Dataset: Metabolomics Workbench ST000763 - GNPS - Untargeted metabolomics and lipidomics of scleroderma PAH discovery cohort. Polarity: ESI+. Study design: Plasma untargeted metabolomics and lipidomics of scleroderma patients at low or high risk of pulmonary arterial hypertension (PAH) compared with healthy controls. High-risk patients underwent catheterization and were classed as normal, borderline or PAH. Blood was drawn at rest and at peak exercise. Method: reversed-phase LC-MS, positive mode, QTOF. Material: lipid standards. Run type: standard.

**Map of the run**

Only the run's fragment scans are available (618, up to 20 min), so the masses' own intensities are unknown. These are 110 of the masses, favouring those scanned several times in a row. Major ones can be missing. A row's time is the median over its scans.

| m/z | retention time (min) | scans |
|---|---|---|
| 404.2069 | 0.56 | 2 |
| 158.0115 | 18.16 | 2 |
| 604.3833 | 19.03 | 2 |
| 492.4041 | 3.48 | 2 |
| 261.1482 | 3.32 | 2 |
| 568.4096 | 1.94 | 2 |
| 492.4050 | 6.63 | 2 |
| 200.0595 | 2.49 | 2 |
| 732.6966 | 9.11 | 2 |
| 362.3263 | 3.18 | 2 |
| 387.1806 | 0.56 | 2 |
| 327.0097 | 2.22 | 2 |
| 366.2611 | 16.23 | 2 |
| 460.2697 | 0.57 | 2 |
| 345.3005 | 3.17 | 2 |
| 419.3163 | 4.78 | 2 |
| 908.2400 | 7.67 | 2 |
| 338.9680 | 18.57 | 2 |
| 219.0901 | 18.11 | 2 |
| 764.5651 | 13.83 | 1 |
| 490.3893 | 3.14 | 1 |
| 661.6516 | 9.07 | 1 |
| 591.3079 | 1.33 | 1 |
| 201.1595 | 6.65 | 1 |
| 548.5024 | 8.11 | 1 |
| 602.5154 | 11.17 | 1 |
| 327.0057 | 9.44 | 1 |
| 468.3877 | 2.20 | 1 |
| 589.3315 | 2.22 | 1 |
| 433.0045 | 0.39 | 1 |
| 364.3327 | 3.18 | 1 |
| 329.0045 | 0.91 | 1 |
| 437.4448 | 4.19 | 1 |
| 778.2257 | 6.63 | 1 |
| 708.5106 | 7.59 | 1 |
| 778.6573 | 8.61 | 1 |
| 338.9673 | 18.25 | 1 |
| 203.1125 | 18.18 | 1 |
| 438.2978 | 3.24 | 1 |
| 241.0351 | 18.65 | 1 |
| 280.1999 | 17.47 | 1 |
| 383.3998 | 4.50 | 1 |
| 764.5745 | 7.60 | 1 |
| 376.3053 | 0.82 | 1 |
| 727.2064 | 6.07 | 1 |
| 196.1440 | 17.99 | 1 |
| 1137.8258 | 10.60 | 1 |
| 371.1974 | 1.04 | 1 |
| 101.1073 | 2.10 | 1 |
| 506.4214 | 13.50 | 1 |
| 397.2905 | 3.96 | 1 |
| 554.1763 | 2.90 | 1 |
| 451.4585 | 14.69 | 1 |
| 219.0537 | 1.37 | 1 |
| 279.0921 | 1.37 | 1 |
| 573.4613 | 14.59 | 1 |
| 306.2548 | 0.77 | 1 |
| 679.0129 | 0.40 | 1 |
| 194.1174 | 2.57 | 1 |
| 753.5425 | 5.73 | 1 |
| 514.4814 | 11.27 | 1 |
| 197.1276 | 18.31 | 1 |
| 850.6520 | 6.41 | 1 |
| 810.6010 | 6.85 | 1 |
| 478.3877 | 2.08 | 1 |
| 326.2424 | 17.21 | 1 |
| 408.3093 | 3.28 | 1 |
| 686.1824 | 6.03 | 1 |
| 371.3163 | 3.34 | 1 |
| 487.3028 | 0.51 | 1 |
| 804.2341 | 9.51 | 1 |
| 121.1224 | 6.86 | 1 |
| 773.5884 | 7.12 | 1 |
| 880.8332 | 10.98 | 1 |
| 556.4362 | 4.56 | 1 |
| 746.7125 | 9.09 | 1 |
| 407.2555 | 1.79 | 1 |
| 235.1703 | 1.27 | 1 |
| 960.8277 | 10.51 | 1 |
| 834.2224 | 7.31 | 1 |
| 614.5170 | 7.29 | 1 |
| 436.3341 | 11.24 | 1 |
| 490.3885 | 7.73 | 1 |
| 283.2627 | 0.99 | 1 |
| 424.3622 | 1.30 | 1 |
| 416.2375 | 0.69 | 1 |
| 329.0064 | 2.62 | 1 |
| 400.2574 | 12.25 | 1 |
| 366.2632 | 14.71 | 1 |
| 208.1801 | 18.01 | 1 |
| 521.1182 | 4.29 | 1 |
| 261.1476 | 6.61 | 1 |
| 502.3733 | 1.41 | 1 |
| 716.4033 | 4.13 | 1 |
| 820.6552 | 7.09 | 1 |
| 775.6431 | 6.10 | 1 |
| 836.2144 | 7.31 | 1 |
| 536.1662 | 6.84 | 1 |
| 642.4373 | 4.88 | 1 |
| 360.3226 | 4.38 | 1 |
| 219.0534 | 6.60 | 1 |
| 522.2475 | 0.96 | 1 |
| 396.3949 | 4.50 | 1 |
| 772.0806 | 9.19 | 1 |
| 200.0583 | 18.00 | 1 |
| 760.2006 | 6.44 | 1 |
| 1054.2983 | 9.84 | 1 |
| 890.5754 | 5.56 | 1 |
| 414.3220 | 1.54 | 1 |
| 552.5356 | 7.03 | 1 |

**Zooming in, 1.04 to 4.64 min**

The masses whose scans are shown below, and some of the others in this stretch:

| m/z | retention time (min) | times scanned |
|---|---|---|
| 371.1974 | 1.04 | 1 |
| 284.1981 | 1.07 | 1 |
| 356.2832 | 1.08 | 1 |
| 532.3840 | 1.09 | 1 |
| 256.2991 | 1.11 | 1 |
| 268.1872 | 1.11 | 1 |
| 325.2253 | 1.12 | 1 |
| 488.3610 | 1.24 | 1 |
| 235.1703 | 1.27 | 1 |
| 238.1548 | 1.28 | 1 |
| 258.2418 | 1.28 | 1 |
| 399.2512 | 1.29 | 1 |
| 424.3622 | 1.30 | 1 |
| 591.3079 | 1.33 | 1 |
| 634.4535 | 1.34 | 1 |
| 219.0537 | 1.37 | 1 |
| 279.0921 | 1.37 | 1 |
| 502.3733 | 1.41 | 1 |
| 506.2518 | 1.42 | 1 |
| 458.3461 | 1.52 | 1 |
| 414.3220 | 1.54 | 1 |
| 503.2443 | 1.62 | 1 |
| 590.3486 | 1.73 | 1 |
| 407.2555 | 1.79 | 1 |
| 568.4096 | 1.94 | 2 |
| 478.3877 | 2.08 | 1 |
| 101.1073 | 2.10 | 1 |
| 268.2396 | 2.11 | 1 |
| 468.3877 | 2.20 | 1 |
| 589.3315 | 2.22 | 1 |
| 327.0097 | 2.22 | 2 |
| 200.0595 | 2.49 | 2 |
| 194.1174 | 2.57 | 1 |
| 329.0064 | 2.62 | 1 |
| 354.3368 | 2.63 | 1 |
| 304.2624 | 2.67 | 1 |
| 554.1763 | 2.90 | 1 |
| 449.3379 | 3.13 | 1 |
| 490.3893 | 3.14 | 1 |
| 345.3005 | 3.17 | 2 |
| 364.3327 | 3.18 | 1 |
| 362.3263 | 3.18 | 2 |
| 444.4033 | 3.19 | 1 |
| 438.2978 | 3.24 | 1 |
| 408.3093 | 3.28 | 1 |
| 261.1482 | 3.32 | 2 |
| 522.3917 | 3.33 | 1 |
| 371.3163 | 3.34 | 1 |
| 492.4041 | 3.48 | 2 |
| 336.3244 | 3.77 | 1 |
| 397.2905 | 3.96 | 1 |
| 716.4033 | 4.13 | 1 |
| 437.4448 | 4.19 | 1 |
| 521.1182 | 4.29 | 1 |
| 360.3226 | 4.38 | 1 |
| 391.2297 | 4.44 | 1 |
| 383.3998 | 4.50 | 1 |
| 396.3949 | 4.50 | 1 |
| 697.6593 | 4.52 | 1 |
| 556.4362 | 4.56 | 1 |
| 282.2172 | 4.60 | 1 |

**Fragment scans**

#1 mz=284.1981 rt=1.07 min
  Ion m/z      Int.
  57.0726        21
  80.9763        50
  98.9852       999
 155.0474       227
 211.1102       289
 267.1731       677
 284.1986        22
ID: Composition C12H31NO4P+; not identified further. Confidence 1.00.
Annotated peaks:
  155.0474 C4H12O4P+
  211.1102 C8H20O4P+ (loss of C4H11N)
  267.1731 C12H28O4P+ (loss of NH3)
  284.1986 C12H31NO4P+ (precursor)

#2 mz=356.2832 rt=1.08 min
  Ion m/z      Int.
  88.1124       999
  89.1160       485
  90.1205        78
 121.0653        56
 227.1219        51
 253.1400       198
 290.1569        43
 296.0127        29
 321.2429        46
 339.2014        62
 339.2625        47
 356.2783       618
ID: Low-mass fragments fit 121.0653 C8H9O+, 88.1124 C5H14N+. Formula: undetermined. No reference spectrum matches.

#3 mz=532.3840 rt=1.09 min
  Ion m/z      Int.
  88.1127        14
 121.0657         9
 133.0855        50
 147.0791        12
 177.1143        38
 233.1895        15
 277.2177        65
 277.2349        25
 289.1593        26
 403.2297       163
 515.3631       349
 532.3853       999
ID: Composition C28H54NO8+; not identified further. This scan alone may not settle the call.

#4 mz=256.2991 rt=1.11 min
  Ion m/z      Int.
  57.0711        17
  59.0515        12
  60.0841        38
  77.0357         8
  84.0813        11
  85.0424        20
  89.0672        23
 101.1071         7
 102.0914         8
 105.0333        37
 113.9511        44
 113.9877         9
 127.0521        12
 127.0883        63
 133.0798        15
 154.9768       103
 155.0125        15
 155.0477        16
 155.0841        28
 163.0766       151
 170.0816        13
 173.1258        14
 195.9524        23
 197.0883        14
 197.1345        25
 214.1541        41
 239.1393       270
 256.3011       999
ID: Tentative composition C17H38N+. This scan alone may not settle the call.

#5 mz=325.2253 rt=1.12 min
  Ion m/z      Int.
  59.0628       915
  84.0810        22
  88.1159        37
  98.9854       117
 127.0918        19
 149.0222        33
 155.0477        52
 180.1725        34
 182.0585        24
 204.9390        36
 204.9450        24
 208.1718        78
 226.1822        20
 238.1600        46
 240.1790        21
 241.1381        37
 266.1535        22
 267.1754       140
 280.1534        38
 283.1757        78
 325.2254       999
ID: Tentative composition C14H34N2O4P+. Another ion of the same compound would help confirm this.

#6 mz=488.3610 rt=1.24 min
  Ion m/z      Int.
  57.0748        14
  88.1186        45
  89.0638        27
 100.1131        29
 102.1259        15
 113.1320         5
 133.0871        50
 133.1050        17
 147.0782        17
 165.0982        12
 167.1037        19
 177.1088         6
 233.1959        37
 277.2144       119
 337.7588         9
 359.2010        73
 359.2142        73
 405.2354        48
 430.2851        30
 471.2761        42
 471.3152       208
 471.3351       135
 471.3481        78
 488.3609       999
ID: Neutral losses: NH3 to 471.3351. Low-mass fragments fit 100.1131 C6H14N+. Formula: undetermined. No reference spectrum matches.

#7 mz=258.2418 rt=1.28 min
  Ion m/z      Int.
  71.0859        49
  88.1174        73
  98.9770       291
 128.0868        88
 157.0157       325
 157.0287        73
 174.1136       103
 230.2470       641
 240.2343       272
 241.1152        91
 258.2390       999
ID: Neutral losses: CO to 230.2470. Low-mass fragments fit 71.0859 C5H11+. Formula: undetermined. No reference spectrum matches.

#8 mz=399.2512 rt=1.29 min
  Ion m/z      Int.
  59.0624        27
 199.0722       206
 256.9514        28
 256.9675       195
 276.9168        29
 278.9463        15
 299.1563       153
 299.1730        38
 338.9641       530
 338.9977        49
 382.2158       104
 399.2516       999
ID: Tentative composition C18H40O7P+.

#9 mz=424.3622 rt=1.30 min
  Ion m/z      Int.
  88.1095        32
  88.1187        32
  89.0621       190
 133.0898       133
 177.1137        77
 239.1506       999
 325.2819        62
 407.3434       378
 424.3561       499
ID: Tentative composition C22H50NO6+. The call may need more than this one scan.

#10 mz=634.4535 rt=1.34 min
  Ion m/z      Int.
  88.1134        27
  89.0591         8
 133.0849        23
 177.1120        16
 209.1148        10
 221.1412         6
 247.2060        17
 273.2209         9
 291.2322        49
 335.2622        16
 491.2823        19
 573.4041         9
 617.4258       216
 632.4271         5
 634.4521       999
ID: Tentatively Nonoxynol-9, CCCCCCCCCc1ccc(OCCOCCOCCOCCOCCOCCOCCOCCOCCO)cc1 (C33H60O10, [M+NH4]+). Confidence 0.65.
Annotated peaks:
  177.1120 C8H17O4+
  247.2060 C17H27O+
  273.2209 C19H29O+
  291.2322 C19H31O2+
  617.4258 C33H61O10+ (loss of NH3)
  634.4521 C33H64NO10+ (precursor)
Ranked candidates for C33H60O10 [M+NH4]+:
  Nonoxynol-9, CCCCCCCCCc1ccc(OCCOCCOCCOCCOCCOCCOCCOCCOCCO)cc1 65%
  CCC(C)CCC(CC)c1ccc(OCCOCCOCCOCCOCCOCCOCCOCCOCCO)cc1 7%
  CCC(C)CC(C)(CC)c1ccc(OCCOCCOCCOCCOCCOCCOCCOCCOCCO)cc1 6%
  CCCCCCC(C)(C)c1ccc(OCCOCCOCCOCCOCCOCCOCCOCCOCCO)cc1 4%
  other 18%

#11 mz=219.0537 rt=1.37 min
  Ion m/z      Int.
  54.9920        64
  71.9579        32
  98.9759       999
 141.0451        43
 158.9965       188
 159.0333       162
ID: Likely metal adduct ion. Confidence 0.60.

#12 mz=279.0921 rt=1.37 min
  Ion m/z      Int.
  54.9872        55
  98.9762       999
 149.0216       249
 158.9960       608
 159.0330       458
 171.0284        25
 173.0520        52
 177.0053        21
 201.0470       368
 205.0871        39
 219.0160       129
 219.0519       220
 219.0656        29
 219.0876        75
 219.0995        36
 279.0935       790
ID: Composition C18H16OP+; not identified further. Some main peaks are unassigned, so the spectrum may be mixed.

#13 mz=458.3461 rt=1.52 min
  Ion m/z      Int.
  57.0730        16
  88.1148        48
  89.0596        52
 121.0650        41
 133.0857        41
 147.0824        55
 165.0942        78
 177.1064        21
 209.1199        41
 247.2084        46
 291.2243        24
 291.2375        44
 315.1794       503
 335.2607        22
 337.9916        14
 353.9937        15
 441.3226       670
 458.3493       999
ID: Likely formula C25H44O6 ([M+NH4]+, ion C25H48NO6+). Confidence 0.99.
Annotated peaks:
  121.0650 C8H9O+
  315.1794 C16H27O6+
  441.3226 C25H45O6+ (loss of NH3)
  458.3493 C25H48NO6+ (precursor)
Ranked candidates for C25H44O6 [M+NH4]+:
  CCCCCCC(C)(C)c1ccc(OCCOCCOCCOCCOCCO)cc1 50%
  CCCCCCCCCc1ccc(OCCOCCOCCOCCOCCO)cc1 6%
  CCC(C)CCC(CC)c1ccc(OCCOCCOCCOCCOCCO)cc1 4%
  CCCCCC(C)(CC)c1ccc(OCCOCCOCCOCCOCCO)cc1 4%
  other 36%

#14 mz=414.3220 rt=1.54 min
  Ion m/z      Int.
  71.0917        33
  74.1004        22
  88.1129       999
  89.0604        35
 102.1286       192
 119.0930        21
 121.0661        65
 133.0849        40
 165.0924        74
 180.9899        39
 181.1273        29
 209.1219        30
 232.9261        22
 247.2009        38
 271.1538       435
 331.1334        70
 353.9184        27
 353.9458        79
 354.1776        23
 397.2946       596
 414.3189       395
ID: Composition C23H44NO5+; not identified further. Confidence 0.99.
Annotated peaks:
  271.1538 C14H23O5+
  397.2946 C23H41O5+ (loss of NH3)
  414.3189 C23H44NO5+ (precursor)

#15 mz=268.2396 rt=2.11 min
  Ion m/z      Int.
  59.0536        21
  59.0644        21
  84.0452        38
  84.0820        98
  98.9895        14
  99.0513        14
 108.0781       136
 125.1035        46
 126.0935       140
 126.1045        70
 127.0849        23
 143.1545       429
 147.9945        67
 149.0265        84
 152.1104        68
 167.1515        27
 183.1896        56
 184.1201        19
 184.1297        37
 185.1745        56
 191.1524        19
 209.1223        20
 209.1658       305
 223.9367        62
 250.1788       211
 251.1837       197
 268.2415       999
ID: Neutral losses: C3H9N to 209.1658. Low-mass fragments fit 143.1545 C8H19N2+, 84.0452 C4H6NO+. Formula: undetermined. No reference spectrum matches.

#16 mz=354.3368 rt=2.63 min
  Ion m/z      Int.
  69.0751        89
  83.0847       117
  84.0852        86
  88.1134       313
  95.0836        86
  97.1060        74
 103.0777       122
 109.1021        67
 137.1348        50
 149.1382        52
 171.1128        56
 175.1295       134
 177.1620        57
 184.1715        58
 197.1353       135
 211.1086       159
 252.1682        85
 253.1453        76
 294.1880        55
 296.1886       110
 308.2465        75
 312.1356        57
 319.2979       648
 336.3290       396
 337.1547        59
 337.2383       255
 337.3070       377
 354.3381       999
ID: Tentative composition C22H44NO2+.

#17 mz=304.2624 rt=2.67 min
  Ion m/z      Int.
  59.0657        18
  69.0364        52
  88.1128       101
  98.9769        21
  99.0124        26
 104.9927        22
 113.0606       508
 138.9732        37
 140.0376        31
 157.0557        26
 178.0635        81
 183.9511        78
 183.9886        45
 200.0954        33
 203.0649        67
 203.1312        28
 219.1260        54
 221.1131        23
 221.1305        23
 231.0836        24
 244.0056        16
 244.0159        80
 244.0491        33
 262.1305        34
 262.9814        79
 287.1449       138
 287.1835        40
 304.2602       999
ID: Tentative composition C18H35NNaO+. Another ion of the same compound would help confirm this.

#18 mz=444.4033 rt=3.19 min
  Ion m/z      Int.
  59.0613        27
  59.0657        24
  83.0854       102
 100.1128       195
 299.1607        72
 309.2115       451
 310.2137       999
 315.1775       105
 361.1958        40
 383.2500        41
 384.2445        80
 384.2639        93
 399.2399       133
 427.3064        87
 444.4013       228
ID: Tentative composition C26H54NO4+. The call may need more than this one scan.

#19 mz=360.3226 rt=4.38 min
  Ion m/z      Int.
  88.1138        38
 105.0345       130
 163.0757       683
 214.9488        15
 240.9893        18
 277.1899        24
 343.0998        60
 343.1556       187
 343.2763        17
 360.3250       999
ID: Composition C22H43NNaO+; not identified further. Another ion of the same compound would help confirm this.

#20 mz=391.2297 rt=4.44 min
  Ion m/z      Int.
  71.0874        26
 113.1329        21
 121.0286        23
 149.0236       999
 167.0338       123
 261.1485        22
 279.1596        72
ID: Ranked ion formulas (unconfirmed): C17H36NaO8+ 0.25. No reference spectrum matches.

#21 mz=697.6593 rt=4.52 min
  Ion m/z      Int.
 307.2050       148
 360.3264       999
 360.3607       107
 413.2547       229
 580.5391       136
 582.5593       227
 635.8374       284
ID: Tentative composition C44H86N2NaO2+. This scan alone may not settle the call. Confidence 0.72.
Annotated peaks:
  360.3264 C24H42NO+
  582.5593 C38H73NNaO+

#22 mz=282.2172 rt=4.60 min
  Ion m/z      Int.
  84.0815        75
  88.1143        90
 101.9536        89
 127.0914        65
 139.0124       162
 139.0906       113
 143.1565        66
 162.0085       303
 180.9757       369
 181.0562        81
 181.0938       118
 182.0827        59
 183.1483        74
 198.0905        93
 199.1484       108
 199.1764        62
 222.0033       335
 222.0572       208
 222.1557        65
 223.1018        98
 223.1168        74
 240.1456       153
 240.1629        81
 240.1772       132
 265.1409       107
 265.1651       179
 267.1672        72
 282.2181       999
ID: Low-mass fragments fit 84.0815 C5H10N+. Commonly read as 84.0815 (lysine or pipecolate immonium), though other structures fit. Formula: undetermined. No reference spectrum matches.

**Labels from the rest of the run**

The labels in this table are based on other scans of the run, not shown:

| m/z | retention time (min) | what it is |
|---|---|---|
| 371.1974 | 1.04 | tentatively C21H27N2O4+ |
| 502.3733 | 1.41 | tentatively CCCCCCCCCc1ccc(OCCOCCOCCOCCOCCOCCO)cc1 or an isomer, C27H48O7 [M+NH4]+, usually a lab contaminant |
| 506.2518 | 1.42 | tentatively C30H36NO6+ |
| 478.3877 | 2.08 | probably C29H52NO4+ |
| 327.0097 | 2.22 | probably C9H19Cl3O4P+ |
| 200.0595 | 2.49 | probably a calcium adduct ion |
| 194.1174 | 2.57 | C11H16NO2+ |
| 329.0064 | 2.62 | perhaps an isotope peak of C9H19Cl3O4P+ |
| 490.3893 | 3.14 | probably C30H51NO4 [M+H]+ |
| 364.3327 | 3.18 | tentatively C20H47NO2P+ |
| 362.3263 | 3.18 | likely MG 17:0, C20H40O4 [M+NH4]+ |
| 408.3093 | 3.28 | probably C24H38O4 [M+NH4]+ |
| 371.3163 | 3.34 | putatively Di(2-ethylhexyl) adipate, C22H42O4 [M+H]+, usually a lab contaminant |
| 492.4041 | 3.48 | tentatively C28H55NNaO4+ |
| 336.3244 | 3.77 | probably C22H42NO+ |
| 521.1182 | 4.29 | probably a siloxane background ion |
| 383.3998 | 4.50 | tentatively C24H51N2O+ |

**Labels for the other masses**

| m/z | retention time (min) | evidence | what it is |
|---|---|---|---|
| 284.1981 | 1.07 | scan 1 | C12H31NO4P+ |
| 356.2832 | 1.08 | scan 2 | not assigned |
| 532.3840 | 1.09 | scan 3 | probably C28H54NO8+ |
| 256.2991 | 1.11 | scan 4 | tentatively C17H38N+ |
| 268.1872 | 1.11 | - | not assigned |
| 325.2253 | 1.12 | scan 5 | tentatively C14H34N2O4P+ |
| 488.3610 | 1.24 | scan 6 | not assigned |
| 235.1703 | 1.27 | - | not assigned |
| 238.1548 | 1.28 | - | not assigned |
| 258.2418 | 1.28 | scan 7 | not assigned |
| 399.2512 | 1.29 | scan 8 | tentatively C18H40O7P+ |
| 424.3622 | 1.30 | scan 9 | tentatively C22H50NO6+ |
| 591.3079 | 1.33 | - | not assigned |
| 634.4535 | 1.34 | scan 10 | tentatively Nonoxynol-9, C33H60O10 [M+NH4]+, usually a lab contaminant |
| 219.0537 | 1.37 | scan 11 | probably a metal adduct ion |
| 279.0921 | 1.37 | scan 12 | probably C18H16OP+ (the spectrum may be mixed) |
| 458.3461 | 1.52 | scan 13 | probably C25H44O6 [M+NH4]+ |
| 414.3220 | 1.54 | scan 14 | C23H44NO5+ |
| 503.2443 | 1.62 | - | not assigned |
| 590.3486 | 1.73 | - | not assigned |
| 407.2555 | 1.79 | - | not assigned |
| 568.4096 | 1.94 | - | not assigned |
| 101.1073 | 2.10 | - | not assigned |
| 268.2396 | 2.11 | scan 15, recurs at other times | not assigned (perhaps background, or a peak's tail) |
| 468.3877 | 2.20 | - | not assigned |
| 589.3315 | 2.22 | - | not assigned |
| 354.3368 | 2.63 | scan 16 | tentatively C22H44NO2+ |
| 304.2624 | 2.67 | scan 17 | tentatively C18H35NNaO+ |
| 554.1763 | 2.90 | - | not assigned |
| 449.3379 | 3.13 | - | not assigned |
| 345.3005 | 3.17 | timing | probably [M+H]+ of the molecule that gives 362.3263 (likely MG 17:0) |
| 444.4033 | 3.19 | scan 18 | tentatively C26H54NO4+ |
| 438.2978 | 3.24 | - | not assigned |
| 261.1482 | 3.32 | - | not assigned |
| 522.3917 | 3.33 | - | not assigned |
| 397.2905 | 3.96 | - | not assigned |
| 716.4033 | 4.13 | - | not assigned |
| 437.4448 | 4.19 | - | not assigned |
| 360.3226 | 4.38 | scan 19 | probably C22H43NNaO+ |
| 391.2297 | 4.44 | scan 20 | not assigned |
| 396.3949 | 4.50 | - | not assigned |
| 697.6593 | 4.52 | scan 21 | tentatively C44H86N2NaO2+ |
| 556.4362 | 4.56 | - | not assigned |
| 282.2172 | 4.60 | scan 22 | not assigned |

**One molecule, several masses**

- At 3.18 min, 2 masses probably come from one molecule, likely MG 17:0 (C20H40O4): 362.3263 [M+NH4]+ and 345.3005 [M+H]+.